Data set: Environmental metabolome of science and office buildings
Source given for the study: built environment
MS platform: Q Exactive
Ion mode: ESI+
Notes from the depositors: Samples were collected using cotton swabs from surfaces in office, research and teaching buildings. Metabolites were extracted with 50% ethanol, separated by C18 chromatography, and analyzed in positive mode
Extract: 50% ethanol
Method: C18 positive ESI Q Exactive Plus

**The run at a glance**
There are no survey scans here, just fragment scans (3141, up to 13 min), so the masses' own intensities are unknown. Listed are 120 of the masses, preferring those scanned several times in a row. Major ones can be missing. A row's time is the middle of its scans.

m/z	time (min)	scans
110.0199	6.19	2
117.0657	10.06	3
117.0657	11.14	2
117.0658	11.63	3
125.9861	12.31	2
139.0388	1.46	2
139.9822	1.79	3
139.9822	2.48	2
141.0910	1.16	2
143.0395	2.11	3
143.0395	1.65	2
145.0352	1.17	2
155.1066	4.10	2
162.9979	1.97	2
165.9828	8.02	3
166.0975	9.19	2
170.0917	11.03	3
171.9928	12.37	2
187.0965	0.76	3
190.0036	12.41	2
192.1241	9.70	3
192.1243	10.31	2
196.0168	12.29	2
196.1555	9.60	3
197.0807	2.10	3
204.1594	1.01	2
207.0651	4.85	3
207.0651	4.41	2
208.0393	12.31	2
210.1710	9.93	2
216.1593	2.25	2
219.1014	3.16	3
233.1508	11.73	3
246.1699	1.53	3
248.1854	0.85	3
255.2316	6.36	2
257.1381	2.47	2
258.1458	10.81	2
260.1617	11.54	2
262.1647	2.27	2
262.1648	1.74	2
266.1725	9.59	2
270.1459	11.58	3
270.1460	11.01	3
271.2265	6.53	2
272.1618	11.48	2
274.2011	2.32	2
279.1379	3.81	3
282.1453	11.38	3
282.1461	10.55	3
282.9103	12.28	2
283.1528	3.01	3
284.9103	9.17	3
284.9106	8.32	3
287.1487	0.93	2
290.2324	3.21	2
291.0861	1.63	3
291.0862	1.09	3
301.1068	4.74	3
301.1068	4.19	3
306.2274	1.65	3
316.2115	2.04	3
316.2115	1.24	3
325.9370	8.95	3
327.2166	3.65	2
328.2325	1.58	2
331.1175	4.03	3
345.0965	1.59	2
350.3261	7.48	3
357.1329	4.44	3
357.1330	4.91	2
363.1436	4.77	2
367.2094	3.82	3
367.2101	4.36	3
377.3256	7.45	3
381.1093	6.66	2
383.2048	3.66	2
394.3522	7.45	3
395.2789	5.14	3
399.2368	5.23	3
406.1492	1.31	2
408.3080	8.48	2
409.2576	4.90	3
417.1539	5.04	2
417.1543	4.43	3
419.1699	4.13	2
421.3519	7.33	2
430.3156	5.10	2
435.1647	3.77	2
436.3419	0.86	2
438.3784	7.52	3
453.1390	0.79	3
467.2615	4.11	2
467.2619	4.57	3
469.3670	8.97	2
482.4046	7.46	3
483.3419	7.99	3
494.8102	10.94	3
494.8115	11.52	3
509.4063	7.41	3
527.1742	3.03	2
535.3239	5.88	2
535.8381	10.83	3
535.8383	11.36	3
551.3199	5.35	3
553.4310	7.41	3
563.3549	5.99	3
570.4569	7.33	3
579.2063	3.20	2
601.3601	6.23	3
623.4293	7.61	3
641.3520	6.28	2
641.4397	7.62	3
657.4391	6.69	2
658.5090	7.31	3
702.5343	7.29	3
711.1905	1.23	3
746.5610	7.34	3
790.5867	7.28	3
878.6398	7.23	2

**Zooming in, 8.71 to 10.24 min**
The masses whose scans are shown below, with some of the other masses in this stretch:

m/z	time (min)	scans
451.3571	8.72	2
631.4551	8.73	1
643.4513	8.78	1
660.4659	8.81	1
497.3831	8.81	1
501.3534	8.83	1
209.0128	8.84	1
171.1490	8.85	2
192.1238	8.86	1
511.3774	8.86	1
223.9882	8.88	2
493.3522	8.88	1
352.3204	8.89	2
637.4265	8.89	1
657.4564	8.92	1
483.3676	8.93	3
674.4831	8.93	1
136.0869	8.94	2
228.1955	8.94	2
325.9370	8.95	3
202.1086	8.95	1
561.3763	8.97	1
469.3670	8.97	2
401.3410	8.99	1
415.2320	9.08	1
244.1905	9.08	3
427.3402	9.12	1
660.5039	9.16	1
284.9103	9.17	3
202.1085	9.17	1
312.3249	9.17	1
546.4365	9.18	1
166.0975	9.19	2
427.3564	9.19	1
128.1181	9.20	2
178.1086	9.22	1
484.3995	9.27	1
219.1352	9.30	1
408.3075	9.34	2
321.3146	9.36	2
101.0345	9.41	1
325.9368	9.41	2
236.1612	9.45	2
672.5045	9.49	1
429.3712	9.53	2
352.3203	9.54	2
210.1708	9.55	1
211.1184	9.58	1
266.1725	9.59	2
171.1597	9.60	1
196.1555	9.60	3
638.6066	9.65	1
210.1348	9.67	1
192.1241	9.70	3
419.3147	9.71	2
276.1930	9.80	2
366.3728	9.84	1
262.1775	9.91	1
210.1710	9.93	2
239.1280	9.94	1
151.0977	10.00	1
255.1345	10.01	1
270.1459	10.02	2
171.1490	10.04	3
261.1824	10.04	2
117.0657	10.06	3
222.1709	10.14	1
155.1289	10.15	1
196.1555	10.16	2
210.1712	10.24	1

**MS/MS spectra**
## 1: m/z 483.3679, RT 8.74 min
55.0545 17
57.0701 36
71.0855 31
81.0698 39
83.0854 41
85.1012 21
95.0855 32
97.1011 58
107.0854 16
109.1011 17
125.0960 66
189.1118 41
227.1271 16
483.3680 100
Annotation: Composition C28H51O6+; not identified further. May be an in-source fragment.
Peaks: m/z 483.3680 precursor; m/z 227.1271 C12H19O4+; m/z 189.1118 C9H17O4+; m/z 109.1011 C8H13+; m/z 107.0854 C8H11+; m/z 97.1011 C7H13+; m/z 95.0855 C7H11+; m/z 85.1012 C6H13+; m/z 83.0854 C6H11+; m/z 81.0698 C6H9+; m/z 71.0855 C5H11+; m/z 57.0701 C4H9+; m/z 55.0545 C4H7+

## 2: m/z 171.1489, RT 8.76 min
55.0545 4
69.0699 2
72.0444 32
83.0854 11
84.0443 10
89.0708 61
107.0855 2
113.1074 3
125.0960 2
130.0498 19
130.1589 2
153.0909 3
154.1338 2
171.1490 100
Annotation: C9H19N2O+; most likely C9H18N2O as [M+H]+. No structure assigned.
Possible structures for C9H18N2O [M+H]+ (probability): 0.14 3-Cyclohexyl-1,1-dimethylurea, CN(C)C(=O)NC1CCCCC1; 0.86 not listed
Peaks: m/z 171.1490 precursor; m/z 113.1074 C6H13N2+ (C3H6O lost); m/z 89.0708 C3H9N2O+ (C6H10 lost); m/z 84.0443 C4H6NO+ (C5H13N lost); m/z 83.0854 C6H11+ (C3H8N2O lost); m/z 72.0444 C3H6NO+ (C6H13N lost); m/z 55.0545 C4H7+ (C5H12N2O lost)

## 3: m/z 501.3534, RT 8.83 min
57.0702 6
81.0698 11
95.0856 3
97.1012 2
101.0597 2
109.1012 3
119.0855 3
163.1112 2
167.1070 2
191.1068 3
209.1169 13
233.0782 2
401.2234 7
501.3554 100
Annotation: Fragments with one fitting formula: 167.1070 C10H15O2+, 163.1112 C11H15O+, 119.0855 C9H11+, 109.1012 C8H13+, 101.0597 C5H9O2+, 97.1012 C7H13+, 95.0856 C7H11+, 81.0698 C6H9+, 57.0702 C4H9+.

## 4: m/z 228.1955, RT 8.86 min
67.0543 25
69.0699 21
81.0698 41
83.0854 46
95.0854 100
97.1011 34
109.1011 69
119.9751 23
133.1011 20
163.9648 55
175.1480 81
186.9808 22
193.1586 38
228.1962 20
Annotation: Composition C13H26NO2+; not identified further.
Peaks: m/z 228.1962 precursor; m/z 193.1586 C13H21O+ (H2O + NH3 lost); m/z 175.1480 C13H19+ (2 H2O + NH3 lost); m/z 133.1011 C10H13+; m/z 109.1011 C8H13+ (C5H13NO2 lost); m/z 97.1011 C7H13+ (C6H13NO2 lost); m/z 95.0854 C7H11+ (C6H15NO2 lost); m/z 83.0854 C6H11+ (C7H15NO2 lost); m/z 81.0698 C6H9+ (C7H17NO2 lost); m/z 69.0699 C5H9+ (C8H17NO2 lost); m/z 67.0543 C5H7+ (C8H19NO2 lost)

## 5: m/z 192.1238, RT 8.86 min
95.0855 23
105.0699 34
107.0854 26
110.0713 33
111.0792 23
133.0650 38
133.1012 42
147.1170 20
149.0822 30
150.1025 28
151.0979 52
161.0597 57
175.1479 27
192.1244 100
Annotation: Best ion formula, uncertain: C9H14N5+.
Peaks: m/z 192.1244 precursor; m/z 151.0979 C7H11N4+ (C2H3N lost); m/z 150.1025 C8H12N3+ (CH2N2 lost); m/z 149.0822 C7H9N4+ (C2H5N lost); m/z 110.0713 C5H8N3+ (C4H6N2 lost)

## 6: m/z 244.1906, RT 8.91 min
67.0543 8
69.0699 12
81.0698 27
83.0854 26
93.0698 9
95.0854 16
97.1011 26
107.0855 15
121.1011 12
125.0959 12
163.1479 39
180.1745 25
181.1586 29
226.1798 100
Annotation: C13H26NO3+; most likely C13H25NO3 as [M+H]+. No structure assigned. Class: Fatty Acyls.
Possible structures for C13H25NO3 [M+H]+ (probability): 0.21 13-amino-13-oxotridecanoic acid, NC(=O)CCCCCCCCCCCC(=O)O (in silico); 0.79 not listed
Peaks: m/z 226.1798 C13H24NO2+ (H2O lost); m/z 181.1586 C12H21O+ (CH5NO2 lost); m/z 180.1745 C12H22N+ (CH2O2 + H2O lost); m/z 163.1479 C12H19+; m/z 121.1011 C9H13+; m/z 107.0855 C8H11+; m/z 97.1011 C7H13+ (C6H13NO3 lost); m/z 95.0854 C7H11+ (C6H15NO3 lost); m/z 93.0698 C7H9+; m/z 83.0854 C6H11+ (C7H15NO3 lost); m/z 81.0698 C6H9+ (C7H17NO3 lost); m/z 69.0699 C5H9+ (C8H17NO3 lost); m/z 67.0543 C5H7+ (C8H19NO3 lost)

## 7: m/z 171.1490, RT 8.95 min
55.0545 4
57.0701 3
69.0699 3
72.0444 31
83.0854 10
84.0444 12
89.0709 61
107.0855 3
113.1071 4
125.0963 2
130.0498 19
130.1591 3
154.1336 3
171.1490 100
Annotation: C9H19N2O+; most likely C9H18N2O as [M+H]+. No structure assigned.
Possible structures for C9H18N2O [M+H]+ (probability): 0.14 3-Cyclohexyl-1,1-dimethylurea, CN(C)C(=O)NC1CCCCC1; 0.86 not listed
Peaks: m/z 171.1490 precursor; m/z 113.1071 C6H13N2+ (C3H6O lost); m/z 107.0855 C8H11+; m/z 89.0709 C3H9N2O+ (C6H10 lost); m/z 84.0444 C4H6NO+ (C5H13N lost); m/z 83.0854 C6H11+ (C3H8N2O lost); m/z 72.0444 C3H6NO+ (C6H13N lost); m/z 69.0699 C5H9+ (C4H10N2O lost); m/z 57.0701 C4H9+ (C5H10N2O lost); m/z 55.0545 C4H7+ (C5H12N2O lost)

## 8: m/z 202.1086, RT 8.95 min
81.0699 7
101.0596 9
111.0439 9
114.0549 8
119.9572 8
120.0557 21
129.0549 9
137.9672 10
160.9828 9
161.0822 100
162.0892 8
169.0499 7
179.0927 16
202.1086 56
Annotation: Composition C10H12N5+; not identified further.
Peaks: m/z 202.1086 precursor; m/z 161.0822 C8H9N4+ (C2H3N lost); m/z 120.0557 C6H6N3+ (C4H6N2 lost); m/z 81.0699 C6H9+ (C4H3N5 lost)

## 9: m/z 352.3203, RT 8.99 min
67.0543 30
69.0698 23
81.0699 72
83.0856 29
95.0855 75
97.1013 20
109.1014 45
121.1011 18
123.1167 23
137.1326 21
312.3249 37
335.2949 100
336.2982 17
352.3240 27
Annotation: Composition C22H42NO2+; not identified further.
Peaks: m/z 352.3240 precursor; m/z 335.2949 C22H39O2+ (NH3 lost); m/z 137.1326 C10H17+; m/z 123.1167 C9H15+; m/z 121.1011 C9H13+; m/z 109.1014 C8H13+; m/z 97.1013 C7H13+; m/z 95.0855 C7H11+; m/z 83.0856 C6H11+; m/z 81.0699 C6H9+; m/z 69.0698 C5H9+; m/z 67.0543 C5H7+

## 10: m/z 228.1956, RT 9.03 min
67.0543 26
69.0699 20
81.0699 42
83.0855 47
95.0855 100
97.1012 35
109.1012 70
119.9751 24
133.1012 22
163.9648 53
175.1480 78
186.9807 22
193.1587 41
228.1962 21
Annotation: Composition C13H26NO2+; not identified further.
Peaks: m/z 228.1962 precursor; m/z 193.1587 C13H21O+ (H2O + NH3 lost); m/z 175.1480 C13H19+ (2 H2O + NH3 lost); m/z 133.1012 C10H13+; m/z 109.1012 C8H13+ (C5H13NO2 lost); m/z 97.1012 C7H13+ (C6H13NO2 lost); m/z 95.0855 C7H11+ (C6H15NO2 lost); m/z 83.0855 C6H11+ (C7H15NO2 lost); m/z 81.0699 C6H9+ (C7H17NO2 lost); m/z 69.0699 C5H9+ (C8H17NO2 lost); m/z 67.0543 C5H7+ (C8H19NO2 lost)

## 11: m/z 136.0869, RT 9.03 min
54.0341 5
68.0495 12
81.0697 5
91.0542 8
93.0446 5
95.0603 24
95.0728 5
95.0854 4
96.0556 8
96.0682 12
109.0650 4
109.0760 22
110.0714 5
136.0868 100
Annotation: Composition C7H10N3+; not identified further.
Peaks: m/z 136.0868 precursor; m/z 110.0714 C5H8N3+ (C2H2 lost); m/z 109.0760 C6H9N2+ (HCN lost); m/z 96.0556 C4H6N3+ (C3H4 lost); m/z 95.0603 C5H7N2+ (C2H3N lost); m/z 93.0446 C5H5N2+ (C2H5N lost); m/z 81.0697 C6H9+ (CHN3 lost); m/z 68.0495 C4H6N+ (C3H4N2 lost); m/z 54.0341 C3H4N+ (C4H6N2 lost)

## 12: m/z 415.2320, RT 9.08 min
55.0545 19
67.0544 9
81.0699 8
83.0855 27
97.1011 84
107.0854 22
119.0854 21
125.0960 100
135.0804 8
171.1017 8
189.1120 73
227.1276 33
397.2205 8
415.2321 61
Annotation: Composition C21H35O8+; not identified further.
Peaks: m/z 415.2321 precursor; m/z 227.1276 C12H19O4+ (C9H16O4 lost); m/z 189.1120 C9H17O4+; m/z 171.1017 C9H15O3+; m/z 135.0804 C9H11O+; m/z 119.0854 C9H11+; m/z 107.0854 C8H11+; m/z 97.1011 C7H13+; m/z 83.0855 C6H11+; m/z 81.0699 C6H9+; m/z 67.0544 C5H7+; m/z 55.0545 C4H7+

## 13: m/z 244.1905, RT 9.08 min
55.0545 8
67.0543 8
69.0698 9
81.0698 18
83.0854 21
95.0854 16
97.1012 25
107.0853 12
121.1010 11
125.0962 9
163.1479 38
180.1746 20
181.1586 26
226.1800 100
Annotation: C13H26NO3+; most likely C13H25NO3 as [M+H]+. No structure assigned.
Possible structures for C13H25NO3 [M+H]+ (probability): 0.16 12-formamidododecanoic acid, O=CNCCCCCCCCCCCC(=O)O; 0.09 N-Undecanoylglycine, CCCCCCCCCCC(=O)NCC(=O)O; 0.03 13-amino-13-oxotridecanoic acid, NC(=O)CCCCCCCCCCCC(=O)O (in silico); 0.72 not listed
Peaks: m/z 226.1800 C13H24NO2+ (H2O lost); m/z 181.1586 C12H21O+ (CH5NO2 lost); m/z 180.1746 C12H22N+ (CH2O2 + H2O lost); m/z 163.1479 C12H19+; m/z 121.1010 C9H13+; m/z 107.0853 C8H11+; m/z 97.1012 C7H13+ (C6H13NO3 lost); m/z 95.0854 C7H11+ (C6H15NO3 lost); m/z 83.0854 C6H11+ (C7H15NO3 lost); m/z 81.0698 C6H9+ (C7H17NO3 lost); m/z 69.0698 C5H9+ (C8H17NO3 lost); m/z 67.0543 C5H7+ (C8H19NO3 lost); m/z 55.0545 C4H7+ (C9H19NO3 lost)

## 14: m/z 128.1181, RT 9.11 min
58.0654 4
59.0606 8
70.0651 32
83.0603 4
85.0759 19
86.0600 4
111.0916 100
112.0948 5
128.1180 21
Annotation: Composition C6H14N3+; not identified further.
Possible structures for C6H13N3 [M+H]+ (probability): 0.10 2-(2-methyl-4,5-dihydroimidazol-1-yl)ethanamine, CC1=NCCN1CCN; 0.90 not listed
Peaks: m/z 128.1180 precursor; m/z 111.0916 C6H11N2+ (NH3 lost); m/z 85.0759 C4H9N2+ (C2H5N lost); m/z 70.0651 C4H8N+ (C2H6N2 lost); m/z 59.0606 C2H7N2+ (C4H7N lost)

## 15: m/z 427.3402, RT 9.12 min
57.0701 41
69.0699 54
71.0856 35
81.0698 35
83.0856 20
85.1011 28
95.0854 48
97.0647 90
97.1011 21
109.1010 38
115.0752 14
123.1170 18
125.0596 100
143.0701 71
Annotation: Candidate ion formulas, none certain: C25H47O5+ 0.52. The first would be C25H46O5 as [M+H]+. Assuming C25H47O5+: assigned ions: 143.0701 C7H11O3+, 125.0596 C7H9O2+, 123.1170 C9H15+, 115.0752 C6H11O2+, 109.1010 C8H13+, 97.1011 C7H13+, 97.0647 C6H9O+, 95.0854 C7H11+, 85.1011 C6H13+, 83.0856 C6H11+, 81.0698 C6H9+, 71.0856 C5H11+, 69.0699 C5H9+, 57.0701 C4H9+.

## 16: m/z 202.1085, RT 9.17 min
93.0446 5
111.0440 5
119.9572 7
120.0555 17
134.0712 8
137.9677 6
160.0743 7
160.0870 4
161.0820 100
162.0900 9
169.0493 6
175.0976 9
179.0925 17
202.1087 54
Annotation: Composition C10H12N5+; not identified further.
Peaks: m/z 202.1087 precursor; m/z 175.0976 C9H11N4+ (HCN lost); m/z 161.0820 C8H9N4+ (C2H3N lost); m/z 160.0870 C9H10N3+ (CH2N2 lost); m/z 134.0712 C7H8N3+ (C3H4N2 lost); m/z 120.0555 C6H6N3+ (C4H6N2 lost); m/z 93.0446 C5H5N2+ (C5H7N3 lost)

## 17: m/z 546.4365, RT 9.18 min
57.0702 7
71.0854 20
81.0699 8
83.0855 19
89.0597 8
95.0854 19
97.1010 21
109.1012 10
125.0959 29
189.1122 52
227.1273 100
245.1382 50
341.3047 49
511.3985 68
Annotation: C30H60NO7+; most likely C30H56O7 as [M+NH4]+. No structure assigned. Class: Glycerolipids.
Peaks: m/z 511.3985 C30H55O6+ (H2O + NH3 lost); m/z 341.3047 C21H41O3+; m/z 245.1382 C12H21O5+; m/z 227.1273 C12H19O4+; m/z 189.1122 C9H17O4+; m/z 109.1012 C8H13+; m/z 97.1010 C7H13+; m/z 95.0854 C7H11+; m/z 83.0855 C6H11+; m/z 81.0699 C6H9+; m/z 71.0854 C5H11+; m/z 57.0702 C4H9+

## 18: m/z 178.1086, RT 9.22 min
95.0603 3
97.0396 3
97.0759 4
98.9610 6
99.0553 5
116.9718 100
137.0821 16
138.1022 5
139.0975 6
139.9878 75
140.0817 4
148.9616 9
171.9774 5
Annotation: Composition C8H12N5+; not identified further. This scan alone may not settle the call. Some main peaks are unassigned, so the spectrum may be mixed.

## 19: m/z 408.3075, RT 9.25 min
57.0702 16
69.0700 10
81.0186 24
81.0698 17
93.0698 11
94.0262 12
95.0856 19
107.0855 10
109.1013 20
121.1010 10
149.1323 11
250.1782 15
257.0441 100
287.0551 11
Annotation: C22H43NNaO4+; most likely C22H43NO4 as [M+Na]+. No structure assigned. This scan alone may not settle the call.
Peaks: m/z 250.1782 C13H25NNaO2+ (C9H18O2 lost); m/z 149.1323 C11H17+; m/z 121.1010 C9H13+; m/z 109.1013 C8H13+; m/z 107.0855 C8H11+; m/z 95.0856 C7H11+; m/z 94.0262 C3H5NNaO+; m/z 93.0698 C7H9+; m/z 81.0698 C6H9+; m/z 69.0700 C5H9+; m/z 57.0702 C4H9+

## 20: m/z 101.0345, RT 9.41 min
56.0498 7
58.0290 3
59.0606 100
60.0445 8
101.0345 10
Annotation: Unknown.

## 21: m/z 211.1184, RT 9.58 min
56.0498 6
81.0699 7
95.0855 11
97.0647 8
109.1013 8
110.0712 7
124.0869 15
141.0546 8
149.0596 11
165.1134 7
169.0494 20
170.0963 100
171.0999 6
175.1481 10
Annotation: Best ion formula, uncertain: C9H15N4O2+. This scan alone may not settle the call. Some main peaks are unassigned, so the spectrum may be mixed.

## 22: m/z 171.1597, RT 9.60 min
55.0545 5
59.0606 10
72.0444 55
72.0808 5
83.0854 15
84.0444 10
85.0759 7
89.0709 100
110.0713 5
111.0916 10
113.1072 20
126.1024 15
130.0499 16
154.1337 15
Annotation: Best ion formula, uncertain: C8H19N4+. The call may need more than this one scan.

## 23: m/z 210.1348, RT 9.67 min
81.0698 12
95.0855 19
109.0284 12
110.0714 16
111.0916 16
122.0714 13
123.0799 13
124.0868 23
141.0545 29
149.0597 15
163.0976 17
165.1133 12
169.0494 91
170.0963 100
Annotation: Composition C9H16N5O+; not identified further. Another ion of the same compound would help confirm this.

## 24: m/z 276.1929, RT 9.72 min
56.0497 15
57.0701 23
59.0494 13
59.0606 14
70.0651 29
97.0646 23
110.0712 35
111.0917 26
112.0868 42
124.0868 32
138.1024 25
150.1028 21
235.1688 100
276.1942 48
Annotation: Fragments with one fitting formula: 112.0868 C5H10N3+, 111.0917 C6H11N2+, 97.0646 C6H9O+, 70.0651 C4H8N+, 59.0606 C2H7N2+, 59.0494 C3H7O+, 57.0701 C4H9+, 56.0497 C3H6N+. Commonly read as 70.0651 (proline immonium), though other structures fit.

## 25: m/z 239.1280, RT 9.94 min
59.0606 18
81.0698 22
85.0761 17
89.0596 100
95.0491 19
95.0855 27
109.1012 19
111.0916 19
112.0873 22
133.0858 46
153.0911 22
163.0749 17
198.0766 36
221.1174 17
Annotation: Neutral losses: H2O to 221.1174. Fragments with one fitting formula: 153.0911 C9H13O2+, 133.0858 C6H13O3+, 112.0873 C5H10N3+, 111.0916 C6H11N2+, 109.1012 C8H13+, 95.0855 C7H11+, 95.0491 C6H7O+, 89.0596 C4H9O2+, 85.0761 C4H9N2+, 81.0698 C6H9+, 59.0606 C2H7N2+. Commonly read as 133.0858 (polyethylene glycol unit), 89.0596 (polyethylene glycol unit), though other structures fit.

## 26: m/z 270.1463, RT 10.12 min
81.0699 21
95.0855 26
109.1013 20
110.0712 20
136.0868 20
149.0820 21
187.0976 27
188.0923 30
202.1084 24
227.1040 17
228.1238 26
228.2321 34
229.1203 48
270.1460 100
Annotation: Fragments with one fitting formula: 149.0820 C7H9N4+, 136.0868 C7H10N3+, 110.0712 C5H8N3+, 109.1013 C8H13+, 95.0855 C7H11+, 81.0699 C6H9+. Commonly read as 110.0712 (histidine immonium), though other structures fit.

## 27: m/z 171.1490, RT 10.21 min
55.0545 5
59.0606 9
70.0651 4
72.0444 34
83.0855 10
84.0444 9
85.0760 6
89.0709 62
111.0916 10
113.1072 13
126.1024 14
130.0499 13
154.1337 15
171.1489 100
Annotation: C9H19N2O+; most likely C9H18N2O as [M+H]+. No structure assigned.
Possible structures for C9H18N2O [M+H]+ (probability): 0.24 3-Cyclohexyl-1,1-dimethylurea, CN(C)C(=O)NC1CCCCC1; 0.76 not listed
Peaks: m/z 171.1489 precursor; m/z 113.1072 C6H13N2+ (C3H6O lost); m/z 111.0916 C6H11N2+ (C3H8O lost); m/z 89.0709 C3H9N2O+ (C6H10 lost); m/z 85.0760 C4H9N2+ (C5H10O lost); m/z 84.0444 C4H6NO+ (C5H13N lost); m/z 83.0855 C6H11+ (C3H8N2O lost); m/z 72.0444 C3H6NO+ (C6H13N lost); m/z 70.0651 C4H8N+ (C5H11NO lost); m/z 59.0606 C2H7N2+ (C7H12O lost); m/z 55.0545 C4H7+ (C5H12N2O lost)

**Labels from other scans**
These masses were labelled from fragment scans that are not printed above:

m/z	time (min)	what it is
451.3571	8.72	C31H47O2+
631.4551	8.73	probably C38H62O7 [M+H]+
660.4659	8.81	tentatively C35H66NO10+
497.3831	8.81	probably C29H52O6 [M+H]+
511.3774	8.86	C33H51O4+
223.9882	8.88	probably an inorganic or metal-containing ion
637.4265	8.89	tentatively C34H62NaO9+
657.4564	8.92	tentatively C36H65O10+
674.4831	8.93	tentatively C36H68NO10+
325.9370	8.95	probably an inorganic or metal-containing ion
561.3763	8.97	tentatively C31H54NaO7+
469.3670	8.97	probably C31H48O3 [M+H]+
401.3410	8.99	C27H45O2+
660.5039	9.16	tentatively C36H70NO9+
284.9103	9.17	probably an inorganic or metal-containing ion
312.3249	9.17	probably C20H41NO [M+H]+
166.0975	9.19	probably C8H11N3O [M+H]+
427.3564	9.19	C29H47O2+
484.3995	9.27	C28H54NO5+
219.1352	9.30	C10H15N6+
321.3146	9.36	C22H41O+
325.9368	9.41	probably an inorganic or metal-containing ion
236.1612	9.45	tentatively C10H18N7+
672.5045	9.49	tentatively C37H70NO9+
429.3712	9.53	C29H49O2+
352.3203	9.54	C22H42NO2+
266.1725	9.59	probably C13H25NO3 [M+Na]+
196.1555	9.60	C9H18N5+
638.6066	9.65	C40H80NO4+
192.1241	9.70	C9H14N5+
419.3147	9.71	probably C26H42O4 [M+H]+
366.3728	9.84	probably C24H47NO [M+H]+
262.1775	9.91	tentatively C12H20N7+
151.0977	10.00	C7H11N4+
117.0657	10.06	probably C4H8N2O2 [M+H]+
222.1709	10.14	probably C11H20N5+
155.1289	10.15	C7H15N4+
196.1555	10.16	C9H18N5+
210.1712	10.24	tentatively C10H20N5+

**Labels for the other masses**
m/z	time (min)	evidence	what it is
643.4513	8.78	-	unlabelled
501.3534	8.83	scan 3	unlabelled
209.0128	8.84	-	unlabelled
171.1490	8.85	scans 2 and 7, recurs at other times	probably C9H18N2O [M+H]+ (perhaps background, or a peak's tail)
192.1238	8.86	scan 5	tentatively C9H14N5+
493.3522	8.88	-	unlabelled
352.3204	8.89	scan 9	C22H42NO2+
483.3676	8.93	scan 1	probably C28H51O6+
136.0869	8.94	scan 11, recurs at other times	C7H10N3+ (perhaps background, or a peak's tail)
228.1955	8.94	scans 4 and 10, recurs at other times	C13H26NO2+ (perhaps background, or a peak's tail)
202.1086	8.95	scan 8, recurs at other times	C10H12N5+ (perhaps background, or a peak's tail)
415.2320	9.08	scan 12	C21H35O8+
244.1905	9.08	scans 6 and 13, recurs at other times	probably C13H25NO3 [M+H]+ (perhaps background, or a peak's tail)
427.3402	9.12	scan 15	unlabelled
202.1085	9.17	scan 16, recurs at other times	C10H12N5+ (perhaps background, or a peak's tail)
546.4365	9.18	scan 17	probably C30H56O7 [M+NH4]+
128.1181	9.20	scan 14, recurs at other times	C6H14N3+ (perhaps background, or a peak's tail)
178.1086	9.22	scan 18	probably C8H12N5+ (the spectrum may be mixed)
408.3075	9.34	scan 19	probably C22H43NO4 [M+Na]+
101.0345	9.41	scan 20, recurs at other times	unlabelled (perhaps background, or a peak's tail)
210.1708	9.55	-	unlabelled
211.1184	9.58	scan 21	tentatively C9H15N4O2+ (the spectrum may be mixed)
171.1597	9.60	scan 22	tentatively C8H19N4+
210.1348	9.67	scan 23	probably C9H16N5O+
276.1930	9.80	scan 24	unlabelled
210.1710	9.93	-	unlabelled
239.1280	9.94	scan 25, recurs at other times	unlabelled (perhaps background, or a peak's tail)
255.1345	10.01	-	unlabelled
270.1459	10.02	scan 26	unlabelled
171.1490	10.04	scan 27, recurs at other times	probably C9H18N2O [M+H]+ (perhaps background, or a peak's tail)
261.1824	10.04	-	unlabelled